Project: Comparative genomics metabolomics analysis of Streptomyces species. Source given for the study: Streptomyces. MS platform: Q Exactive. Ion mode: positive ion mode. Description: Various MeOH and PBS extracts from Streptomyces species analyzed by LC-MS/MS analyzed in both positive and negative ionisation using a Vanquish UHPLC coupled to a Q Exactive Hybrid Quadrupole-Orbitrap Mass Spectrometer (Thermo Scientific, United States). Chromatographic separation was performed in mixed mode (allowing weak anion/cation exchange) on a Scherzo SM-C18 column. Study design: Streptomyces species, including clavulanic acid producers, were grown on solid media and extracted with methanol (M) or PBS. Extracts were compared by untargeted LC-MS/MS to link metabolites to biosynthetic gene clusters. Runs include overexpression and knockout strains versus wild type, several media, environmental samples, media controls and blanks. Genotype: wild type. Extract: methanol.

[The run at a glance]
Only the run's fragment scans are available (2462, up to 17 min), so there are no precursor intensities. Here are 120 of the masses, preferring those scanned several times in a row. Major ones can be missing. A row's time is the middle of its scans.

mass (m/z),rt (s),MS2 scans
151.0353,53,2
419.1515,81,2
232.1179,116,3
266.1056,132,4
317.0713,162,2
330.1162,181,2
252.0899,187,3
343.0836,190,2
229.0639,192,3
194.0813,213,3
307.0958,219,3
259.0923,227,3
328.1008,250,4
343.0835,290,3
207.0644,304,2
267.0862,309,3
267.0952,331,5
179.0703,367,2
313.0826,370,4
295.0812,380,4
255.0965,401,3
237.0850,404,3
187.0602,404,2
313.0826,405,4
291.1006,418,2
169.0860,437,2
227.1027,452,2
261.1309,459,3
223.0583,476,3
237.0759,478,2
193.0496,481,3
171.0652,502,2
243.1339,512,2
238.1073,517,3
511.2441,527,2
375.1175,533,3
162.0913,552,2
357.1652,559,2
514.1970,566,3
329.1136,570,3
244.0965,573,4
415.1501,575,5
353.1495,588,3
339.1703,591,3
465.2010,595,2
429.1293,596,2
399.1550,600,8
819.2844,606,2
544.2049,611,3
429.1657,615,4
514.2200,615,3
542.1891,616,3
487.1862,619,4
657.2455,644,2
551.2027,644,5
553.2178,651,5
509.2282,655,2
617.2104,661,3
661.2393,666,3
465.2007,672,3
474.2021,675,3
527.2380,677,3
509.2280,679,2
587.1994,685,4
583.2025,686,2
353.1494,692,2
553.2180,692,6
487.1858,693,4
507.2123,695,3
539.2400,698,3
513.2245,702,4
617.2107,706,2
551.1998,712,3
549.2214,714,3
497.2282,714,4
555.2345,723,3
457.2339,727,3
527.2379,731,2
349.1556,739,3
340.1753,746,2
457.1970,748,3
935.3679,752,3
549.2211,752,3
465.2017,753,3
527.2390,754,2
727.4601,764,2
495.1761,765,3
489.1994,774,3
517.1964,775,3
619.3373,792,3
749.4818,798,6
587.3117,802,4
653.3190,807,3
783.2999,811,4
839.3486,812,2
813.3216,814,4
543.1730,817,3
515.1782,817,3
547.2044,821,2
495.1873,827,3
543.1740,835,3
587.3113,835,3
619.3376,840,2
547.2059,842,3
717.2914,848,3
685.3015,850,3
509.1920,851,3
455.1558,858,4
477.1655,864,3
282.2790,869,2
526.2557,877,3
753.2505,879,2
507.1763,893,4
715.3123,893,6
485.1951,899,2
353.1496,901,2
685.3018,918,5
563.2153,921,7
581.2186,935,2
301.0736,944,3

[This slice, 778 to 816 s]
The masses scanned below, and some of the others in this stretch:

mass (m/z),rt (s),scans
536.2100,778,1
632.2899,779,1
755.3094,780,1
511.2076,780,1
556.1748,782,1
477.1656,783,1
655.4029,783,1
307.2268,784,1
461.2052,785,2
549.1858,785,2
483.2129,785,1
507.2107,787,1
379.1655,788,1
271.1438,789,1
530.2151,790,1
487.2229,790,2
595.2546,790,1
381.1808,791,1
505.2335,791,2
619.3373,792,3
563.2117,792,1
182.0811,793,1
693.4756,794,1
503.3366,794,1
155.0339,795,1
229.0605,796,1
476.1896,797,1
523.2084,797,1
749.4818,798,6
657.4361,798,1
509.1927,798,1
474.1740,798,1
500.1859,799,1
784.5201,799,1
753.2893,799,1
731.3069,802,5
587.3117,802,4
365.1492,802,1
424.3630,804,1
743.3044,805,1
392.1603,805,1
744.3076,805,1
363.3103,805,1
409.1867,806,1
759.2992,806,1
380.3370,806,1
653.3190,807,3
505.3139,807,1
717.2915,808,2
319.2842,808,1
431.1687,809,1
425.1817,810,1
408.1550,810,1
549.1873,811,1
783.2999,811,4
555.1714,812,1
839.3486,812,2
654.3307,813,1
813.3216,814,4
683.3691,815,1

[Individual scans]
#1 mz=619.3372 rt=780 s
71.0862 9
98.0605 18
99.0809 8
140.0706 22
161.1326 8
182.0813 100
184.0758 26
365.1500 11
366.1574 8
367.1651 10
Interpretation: Small ions: 161.1326 C12H17+, 140.0706 C7H10NO2+, 99.0809 C6H11O+, 98.0605 C5H8NO+. Tentative formulas, best first: C36H47N2O7+ 0.15.

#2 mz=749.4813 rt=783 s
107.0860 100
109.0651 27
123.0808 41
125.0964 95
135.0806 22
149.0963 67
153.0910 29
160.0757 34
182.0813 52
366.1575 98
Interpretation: Composition C42H69O11+; not identified further.
Peak formulas, by exact mass:
  153.0910 = C9H13O2+
  149.0963 = C10H13O+
  135.0806 = C9H11O+
  125.0964 = C8H13O+
  123.0808 = C8H11O+
  109.0651 = C7H9O+
  107.0860 = C8H11+

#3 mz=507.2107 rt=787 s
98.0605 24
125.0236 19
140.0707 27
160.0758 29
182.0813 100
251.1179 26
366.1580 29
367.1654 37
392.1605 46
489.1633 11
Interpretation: Small ions: 160.0758 C10H10NO+, 140.0707 C7H10NO2+, 125.0236 C6H5O3+, 98.0605 C5H8NO+.

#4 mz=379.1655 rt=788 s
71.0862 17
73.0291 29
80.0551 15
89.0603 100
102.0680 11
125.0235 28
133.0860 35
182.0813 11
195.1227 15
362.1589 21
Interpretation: Small ions: 133.0860 C6H13O3+, 125.0235 C6H5O3+, 89.0603 C4H9O2+. Commonly read as 133.0860 (polyethylene glycol unit), 89.0603 (polyethylene glycol unit), though other structures fit.

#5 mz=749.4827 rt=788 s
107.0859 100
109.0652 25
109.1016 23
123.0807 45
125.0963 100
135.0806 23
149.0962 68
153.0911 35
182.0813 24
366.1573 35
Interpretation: Composition C42H69O11+; not identified further.
Peak formulas, by exact mass:
  153.0911 = C9H13O2+
  149.0962 = C10H13O+
  135.0806 = C9H11O+
  125.0963 = C8H13O+
  123.0807 = C8H11O+
  109.1016 = C8H13+
  109.0652 = C7H9O+
  107.0859 = C8H11+

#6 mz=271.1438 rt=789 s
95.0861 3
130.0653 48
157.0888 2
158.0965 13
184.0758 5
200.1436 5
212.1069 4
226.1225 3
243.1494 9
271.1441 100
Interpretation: Composition C16H19N2O2+; not identified further.
Peak formulas, by exact mass:
  271.1441 = C16H19N2O2+ (precursor)
  243.1494 = C15H19N2O+ loss of CO
  226.1225 = C15H16NO+ loss of CH3NO
  212.1069 = C14H14NO+ loss of C2H5NO
  200.1436 = C14H18N+ loss of C2HNO2
  184.0758 = C12H10NO+ loss of C4H9NO
  158.0965 = C11H12N+ loss of C5H7NO2
  130.0653 = C9H8N+ loss of C7H11NO2
  95.0861 = C7H11+ loss of C9H8N2O2

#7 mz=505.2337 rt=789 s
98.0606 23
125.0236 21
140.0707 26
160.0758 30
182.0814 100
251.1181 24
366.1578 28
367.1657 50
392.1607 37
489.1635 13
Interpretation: Small ions: 140.0707 C7H10NO2+, 125.0236 C6H5O3+, 98.0606 C5H8NO+.

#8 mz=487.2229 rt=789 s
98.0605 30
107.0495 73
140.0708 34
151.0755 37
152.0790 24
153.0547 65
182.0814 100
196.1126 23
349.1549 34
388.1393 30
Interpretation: Tentative formulas, best first: C29H31N2O5+ 0.67. The first would be C29H30N2O5 as [M+H]+. If C29H31N2O5+: assigned ions: 349.1549 C21H21N2O3+, 196.1126 C14H14N+, 182.0814 C9H12NO3+, 153.0547 C8H9O3+, 151.0755 C9H11O2+, 140.0708 C7H10NO2+, 107.0495 C7H7O+, 98.0605 C5H8NO+.

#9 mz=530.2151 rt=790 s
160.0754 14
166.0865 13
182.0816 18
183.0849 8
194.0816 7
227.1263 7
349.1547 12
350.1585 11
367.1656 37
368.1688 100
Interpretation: No confident match or formula.

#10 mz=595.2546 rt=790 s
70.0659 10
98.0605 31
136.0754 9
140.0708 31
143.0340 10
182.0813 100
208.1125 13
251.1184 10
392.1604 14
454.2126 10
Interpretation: Small ions: 143.0340 C6H7O4+, 140.0708 C7H10NO2+, 98.0605 C5H8NO+.

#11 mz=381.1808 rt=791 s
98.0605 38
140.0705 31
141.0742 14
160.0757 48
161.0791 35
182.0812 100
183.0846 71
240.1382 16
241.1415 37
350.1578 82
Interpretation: Best ion formula, uncertain: C22H25N2O4+.

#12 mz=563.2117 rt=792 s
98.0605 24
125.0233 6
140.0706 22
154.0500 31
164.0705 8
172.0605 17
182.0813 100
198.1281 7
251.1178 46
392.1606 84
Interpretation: Small ions: 154.0500 C7H8NO3+, 140.0706 C7H10NO2+, 125.0233 C6H5O3+, 98.0605 C5H8NO+.

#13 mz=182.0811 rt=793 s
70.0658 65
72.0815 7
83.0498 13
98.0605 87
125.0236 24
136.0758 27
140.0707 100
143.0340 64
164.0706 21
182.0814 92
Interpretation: Composition C9H12NO3+; not identified further.
Peak formulas, by exact mass:
  182.0814 = C9H12NO3+ (precursor)
  164.0706 = C9H10NO2+ loss of H2O
  140.0707 = C7H10NO2+ loss of C2H2O
  136.0758 = C8H10NO+ loss of CH2O2
  125.0236 = C6H5O3+ loss of C3H7N
  98.0605 = C5H8NO+ loss of C4H4O2
  83.0498 = C5H7O+ loss of C4H5NO2
  70.0658 = C4H8N+ loss of C5H4O3

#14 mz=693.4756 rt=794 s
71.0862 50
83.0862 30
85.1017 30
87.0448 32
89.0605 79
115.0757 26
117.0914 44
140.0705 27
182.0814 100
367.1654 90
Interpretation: Small ions: 140.0705 C7H10NO2+, 117.0914 C6H13O2+, 115.0757 C6H11O2+, 85.1017 C6H13+, 83.0862 C6H11+.

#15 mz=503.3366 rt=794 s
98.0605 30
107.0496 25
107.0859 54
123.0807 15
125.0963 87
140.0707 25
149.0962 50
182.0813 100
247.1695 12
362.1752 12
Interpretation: Composition C30H47O6+; not identified further. A better scan would help confirm this.
Peak formulas, by exact mass:
  247.1695 = C16H23O2+
  149.0962 = C10H13O+
  125.0963 = C8H13O+
  123.0807 = C8H11O+
  107.0859 = C8H11+
  107.0496 = C7H7O+

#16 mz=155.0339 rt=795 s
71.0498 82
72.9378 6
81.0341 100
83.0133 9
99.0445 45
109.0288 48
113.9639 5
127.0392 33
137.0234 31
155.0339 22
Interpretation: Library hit: patulin; C7H6O4; [M+H]+; O=C1C=C2C(=CCOC2O)O1. Class: Organoheterocyclic compounds > Pyrans.
Peak formulas, by exact mass:
  155.0339 = C7H7O4+ (precursor)
  137.0234 = C7H5O3+ loss of H2O
  127.0392 = C6H7O3+ loss of CO
  109.0288 = C6H5O2+ loss of CH2O2
  99.0445 = C5H7O2+ loss of C2O2
  83.0133 = C4H3O2+ loss of C3H4O2
  81.0341 = C5H5O+ loss of C2H2O3
  71.0498 = C4H7O+ loss of C3O3

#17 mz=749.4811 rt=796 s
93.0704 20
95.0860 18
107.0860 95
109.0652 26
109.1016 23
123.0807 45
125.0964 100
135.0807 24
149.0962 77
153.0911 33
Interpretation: Composition C42H69O11+; not identified further.
Peak formulas, by exact mass:
  153.0911 = C9H13O2+
  149.0962 = C10H13O+
  135.0807 = C9H11O+
  125.0964 = C8H13O+
  123.0807 = C8H11O+
  109.1016 = C8H13+
  109.0652 = C7H9O+
  107.0860 = C8H11+
  95.0860 = C7H11+
  93.0704 = C7H9+

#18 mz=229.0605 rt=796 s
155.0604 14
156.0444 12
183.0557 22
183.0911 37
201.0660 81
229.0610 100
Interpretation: Likely formula C12H8N2O3 ([M+H]+, ion C12H9N2O3+).
Candidates for C12H8N2O3 [M+H]+, with the chance of each:
  1-hydroxy-9H-pyrido[3,4-b]indole-3-carboxylic acid, O=C(O)c1cc2c([nH]c3ccccc32)c(O)n1: 15%
  4-oxo-1,5-dihydropyrido[3,2-b]indole-2-carboxylic acid, O=C(O)c1cc(=O)c2[nH]c3ccccc3c2[nH]1: 3%
  something else: 82%
Peak formulas, by exact mass:
  229.0610 = C12H9N2O3+ (precursor)
  201.0660 = C11H9N2O2+ loss of CO
  183.0557 = C11H7N2O+ loss of CH2O2
  156.0444 = C10H6NO+ loss of C2H3NO2
  155.0604 = C10H7N2+ loss of C2H2O3

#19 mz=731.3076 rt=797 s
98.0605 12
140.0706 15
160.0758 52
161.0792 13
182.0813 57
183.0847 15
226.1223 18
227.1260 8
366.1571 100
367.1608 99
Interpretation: The ion at 366.1571 would be the monomer if this is a proton-bound dimer. Small ions: 160.0758 C10H10NO+, 140.0706 C7H10NO2+, 98.0605 C5H8NO+.

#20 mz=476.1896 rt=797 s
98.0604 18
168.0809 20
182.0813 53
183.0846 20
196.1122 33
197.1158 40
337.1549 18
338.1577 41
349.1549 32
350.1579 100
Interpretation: Small ions: 98.0604 C5H8NO+.

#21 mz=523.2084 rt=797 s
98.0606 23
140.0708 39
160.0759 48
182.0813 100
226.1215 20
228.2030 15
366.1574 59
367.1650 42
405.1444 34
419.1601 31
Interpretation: Small ions: 140.0708 C7H10NO2+, 98.0606 C5H8NO+.

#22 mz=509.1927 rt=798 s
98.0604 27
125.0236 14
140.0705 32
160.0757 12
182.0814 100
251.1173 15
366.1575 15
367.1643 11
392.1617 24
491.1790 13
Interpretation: Small ions: 160.0757 C10H10NO+, 140.0705 C7H10NO2+, 125.0236 C6H5O3+, 98.0604 C5H8NO+.

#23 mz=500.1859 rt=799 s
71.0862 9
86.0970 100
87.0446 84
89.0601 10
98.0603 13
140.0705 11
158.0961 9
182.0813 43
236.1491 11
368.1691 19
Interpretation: Small ions: 140.0705 C7H10NO2+, 98.0603 C5H8NO+, 89.0601 C4H9O2+, 87.0446 C4H7O2+, 86.0970 C5H12N+. Commonly read as 86.0970 (leucine or isoleucine immonium), though other structures fit.

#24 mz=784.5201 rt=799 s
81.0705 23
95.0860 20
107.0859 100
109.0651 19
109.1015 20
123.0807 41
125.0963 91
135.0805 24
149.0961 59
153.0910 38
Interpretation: Tentatively COC1CC(CC2CCC(C)C(C(C)C(=O)O)O2)OC2(OC(C)(C3CCC(C)(C4OC(C5OC(O)(COC(C)=O)C(C)CC5C)CC4C)O3)CC2C)C1C or a related isomer (C42H70O12, [M+NH4]+).
Candidates for C42H70O12 [M+NH4]+, with the chance of each:
  COC1CC(CC2CCC(C)C(C(C)C(=O)O)O2)OC2(OC(C)(C3CCC(C)(C4OC(C5OC(O)(COC(C)=O)C(C)CC5C)CC4C)O3)CC2C)C1C: 39%
  something else: 61%
Peak formulas, by exact mass:
  153.0910 = C9H13O2+
  149.0961 = C10H13O+
  135.0805 = C9H11O+
  125.0963 = C8H13O+
  123.0807 = C8H11O+
  109.1015 = C8H13+
  109.0651 = C7H9O+
  107.0859 = C8H11+
  95.0860 = C7H11+
  81.0705 = C6H9+

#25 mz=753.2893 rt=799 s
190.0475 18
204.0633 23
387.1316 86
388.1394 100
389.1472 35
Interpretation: Tentative formulas, best first: C42H42N4NaO8+ 0.08.

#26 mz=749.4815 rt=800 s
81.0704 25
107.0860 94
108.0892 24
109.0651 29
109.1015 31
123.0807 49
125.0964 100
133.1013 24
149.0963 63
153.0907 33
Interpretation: Elutes with scan 24, and the two masses fit one molecule, C42H70O12, as [M+NH4]+ there and [M+H-H2O]+ here. The ion is then C42H69O11+.
Peak formulas, by exact mass:
  153.0907 = C9H13O2+
  149.0963 = C10H13O+
  133.1013 = C10H13+
  125.0964 = C8H13O+
  123.0807 = C8H11O+
  109.1015 = C8H13+
  109.0651 = C7H9O+
  107.0860 = C8H11+
  81.0704 = C6H9+

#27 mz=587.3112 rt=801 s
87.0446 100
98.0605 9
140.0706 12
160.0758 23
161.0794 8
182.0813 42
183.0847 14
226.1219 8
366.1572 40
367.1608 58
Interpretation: Small ions: 160.0758 C10H10NO+, 140.0706 C7H10NO2+, 98.0605 C5H8NO+, 87.0446 C4H7O2+.

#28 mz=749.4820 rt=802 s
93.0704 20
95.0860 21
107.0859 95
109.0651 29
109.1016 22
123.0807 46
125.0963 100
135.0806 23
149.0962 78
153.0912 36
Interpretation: Elutes with scan 24, and the two masses fit one molecule, C42H70O12, as [M+NH4]+ there and [M+H-H2O]+ here. So this ion is probably C42H69O11+.
Peak formulas, by exact mass:
  153.0912 = C9H13O2+
  149.0962 = C10H13O+
  135.0806 = C9H11O+
  125.0963 = C8H13O+
  123.0807 = C8H11O+
  109.1016 = C8H13+
  109.0651 = C7H9O+
  107.0859 = C8H11+
  95.0860 = C7H11+
  93.0704 = C7H9+

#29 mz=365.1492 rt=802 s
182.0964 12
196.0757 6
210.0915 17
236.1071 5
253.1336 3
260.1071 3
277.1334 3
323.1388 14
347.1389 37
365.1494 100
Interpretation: Likely formula C21H20N2O4 ([M+H]+, ion C21H21N2O4+).
Peak formulas, by exact mass:
  365.1494 = C21H21N2O4+ (precursor)
  347.1389 = C21H19N2O3+ loss of H2O
  323.1388 = C19H19N2O3+ loss of C2H2O
  277.1334 = C18H17N2O+ loss of C3H4O3
  260.1071 = C18H14NO+ loss of C3H7NO3
  253.1336 = C16H17N2O+ loss of C5H4O3
  236.1071 = C16H14NO+ loss of C5H7NO3
  210.0915 = C14H12NO+ loss of C7H9NO3
  196.0757 = C13H10NO+ loss of C8H11NO3
  182.0964 = C13H12N+ loss of C8H9NO4

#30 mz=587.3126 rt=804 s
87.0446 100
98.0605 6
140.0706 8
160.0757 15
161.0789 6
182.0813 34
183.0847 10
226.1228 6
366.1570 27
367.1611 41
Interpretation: Small ions: 160.0757 C10H10NO+, 140.0706 C7H10NO2+, 98.0605 C5H8NO+, 87.0446 C4H7O2+.

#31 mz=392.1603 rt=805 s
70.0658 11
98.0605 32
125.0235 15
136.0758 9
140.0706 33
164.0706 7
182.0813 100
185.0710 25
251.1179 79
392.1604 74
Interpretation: Best ion formula, uncertain: C22H22N3O4+.
Peak formulas, by exact mass:
  392.1604 = C22H22N3O4+ (precursor)
  251.1179 = C16H15N2O+ loss of C6H7NO3
  185.0710 = C11H9N2O+
  182.0813 = C9H12NO3+
  164.0706 = C9H10NO2+
  140.0706 = C7H10NO2+
  136.0758 = C8H10NO+
  125.0235 = C6H5O3+
  98.0605 = C5H8NO+
  70.0658 = C4H8N+

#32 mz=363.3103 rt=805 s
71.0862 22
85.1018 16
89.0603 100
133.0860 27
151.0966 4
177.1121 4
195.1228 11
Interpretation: Composition C20H43O5+; not identified further. Class: Organooxygen compounds.
Peak formulas, by exact mass:
  195.1228 = C8H19O5+ loss of C12H24
  151.0966 = C6H15O4+
  85.1018 = C6H13+
  71.0862 = C5H11+

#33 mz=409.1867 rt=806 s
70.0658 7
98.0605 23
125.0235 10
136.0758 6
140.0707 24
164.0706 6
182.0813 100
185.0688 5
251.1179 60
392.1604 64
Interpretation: Best ion formula, uncertain: C22H25N4O4+.
Peak formulas, by exact mass:
  392.1604 = C22H22N3O4+ loss of NH3
  251.1179 = C16H15N2O+ loss of C6H10N2O3
  182.0813 = C9H12NO3+
  164.0706 = C9H10NO2+
  140.0707 = C7H10NO2+
  136.0758 = C8H10NO+
  125.0235 = C6H5O3+
  98.0605 = C5H8NO+
  70.0658 = C4H8N+

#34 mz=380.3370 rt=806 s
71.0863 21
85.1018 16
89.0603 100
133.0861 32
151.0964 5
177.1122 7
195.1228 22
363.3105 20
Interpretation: [M+NH4]+ of C20H42O5; probably 3,6,9,12-Tetraoxatetracosan-1-ol, CCCCCCCCCCCCOCCOCCOCCOCCO or a near isomer. Class: Organooxygen compounds.
Peak formulas, by exact mass:
  363.3105 = C20H43O5+ loss of NH3
  195.1228 = C8H19O5+ loss of C12H27N
  151.0964 = C6H15O4+
  85.1018 = C6H13+
  71.0863 = C5H11+

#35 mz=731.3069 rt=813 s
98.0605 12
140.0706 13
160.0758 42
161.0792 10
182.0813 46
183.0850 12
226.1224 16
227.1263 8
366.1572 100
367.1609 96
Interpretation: The ion at 366.1572 would be the monomer if this is a proton-bound dimer. Small ions: 140.0706 C7H10NO2+, 98.0605 C5H8NO+.

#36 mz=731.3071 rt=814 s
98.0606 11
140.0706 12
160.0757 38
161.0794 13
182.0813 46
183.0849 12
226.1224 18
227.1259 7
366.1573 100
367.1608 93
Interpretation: The ion at 366.1573 would be the monomer if this is a proton-bound dimer. Small ions: 160.0757 C10H10NO+, 140.0706 C7H10NO2+, 98.0606 C5H8NO+.

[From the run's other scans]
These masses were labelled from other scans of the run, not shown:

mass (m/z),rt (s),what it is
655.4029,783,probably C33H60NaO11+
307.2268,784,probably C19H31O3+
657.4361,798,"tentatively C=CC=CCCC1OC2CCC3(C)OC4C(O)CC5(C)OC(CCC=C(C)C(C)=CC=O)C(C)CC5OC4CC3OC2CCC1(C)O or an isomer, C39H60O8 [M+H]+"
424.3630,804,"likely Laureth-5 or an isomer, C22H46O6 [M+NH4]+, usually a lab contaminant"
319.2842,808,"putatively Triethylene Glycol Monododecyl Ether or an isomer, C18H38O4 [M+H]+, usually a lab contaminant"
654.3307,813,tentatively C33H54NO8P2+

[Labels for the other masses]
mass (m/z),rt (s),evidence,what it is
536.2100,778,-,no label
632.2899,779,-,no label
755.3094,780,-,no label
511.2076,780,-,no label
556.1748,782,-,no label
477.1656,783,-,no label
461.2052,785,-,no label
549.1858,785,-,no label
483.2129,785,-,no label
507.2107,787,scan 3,no label
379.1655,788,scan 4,no label
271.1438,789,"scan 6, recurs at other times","C16H19N2O2+ (perhaps background, or a peak's tail)"
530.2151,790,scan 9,no label
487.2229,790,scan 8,no label
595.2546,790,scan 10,no label
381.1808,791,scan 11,tentatively C22H25N2O4+
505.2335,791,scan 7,no label
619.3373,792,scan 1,no label
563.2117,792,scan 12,no label
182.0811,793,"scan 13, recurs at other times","C9H12NO3+ (perhaps background, or a peak's tail)"
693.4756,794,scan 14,no label
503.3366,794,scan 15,probably C30H47O6+
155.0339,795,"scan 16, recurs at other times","putatively patulin, C7H6O4 [M+H]+ (perhaps background, or a peak's tail)"
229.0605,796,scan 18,probably C12H8N2O3 [M+H]+
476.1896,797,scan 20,no label
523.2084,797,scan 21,no label
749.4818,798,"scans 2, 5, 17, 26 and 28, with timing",probably [M+H-H2O]+ of the molecule that gives 784.5201 (C42H70O12)
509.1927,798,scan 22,no label
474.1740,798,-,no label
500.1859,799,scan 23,no label
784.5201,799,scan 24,"tentatively COC1CC(CC2CCC(C)C(C(C)C(=O)O)O2)OC2(OC(C)(C3CCC(C)(C4OC(C5OC(O)(COC(C)=O)C(C)CC5C)CC4C)O3)CC2C)C1C or an isomer, C42H70O12 [M+NH4]+"
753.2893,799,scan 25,no label
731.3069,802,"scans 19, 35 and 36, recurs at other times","no label (perhaps background, or a peak's tail)"
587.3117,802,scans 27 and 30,no label
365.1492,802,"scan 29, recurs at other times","probably C21H20N2O4 [M+H]+ (perhaps background, or a peak's tail)"
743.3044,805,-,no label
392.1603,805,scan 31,tentatively C22H22N3O4+
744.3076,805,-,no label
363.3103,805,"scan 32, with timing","probably [M+H]+ of the molecule that gives 380.3370 (likely 3,6,9,12-Tetraoxatetracosan-1-ol or an isomer), usually a lab contaminant"
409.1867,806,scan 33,tentatively C22H25N4O4+
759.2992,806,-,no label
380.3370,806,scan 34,"likely 3,6,9,12-Tetraoxatetracosan-1-ol or an isomer, C20H42O5 [M+NH4]+, usually a lab contaminant"
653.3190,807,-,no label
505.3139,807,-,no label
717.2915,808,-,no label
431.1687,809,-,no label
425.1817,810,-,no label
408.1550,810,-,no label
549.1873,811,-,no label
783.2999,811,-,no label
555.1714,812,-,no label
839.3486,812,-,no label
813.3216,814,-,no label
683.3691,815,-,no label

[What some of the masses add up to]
- At 799 s, 2 masses probably come from one molecule, tentatively COC1CC(CC2CCC(C)C(C(C)C(=O)O)O2)OC2(OC(C)(C3CCC(C)(C4OC(C5OC(O)(COC(C)=O)C(C)CC5C)CC4C)O3)CC2C)C1C or an isomer (C42H70O12): 784.5201 [M+NH4]+ and 749.4818 [M+H-H2O]+.
- At 806 s, 2 masses probably come from one molecule, likely 3,6,9,12-Tetraoxatetracosan-1-ol or an isomer (C20H42O5), usually a lab contaminant: 380.3370 [M+NH4]+ and 363.3103 [M+H]+.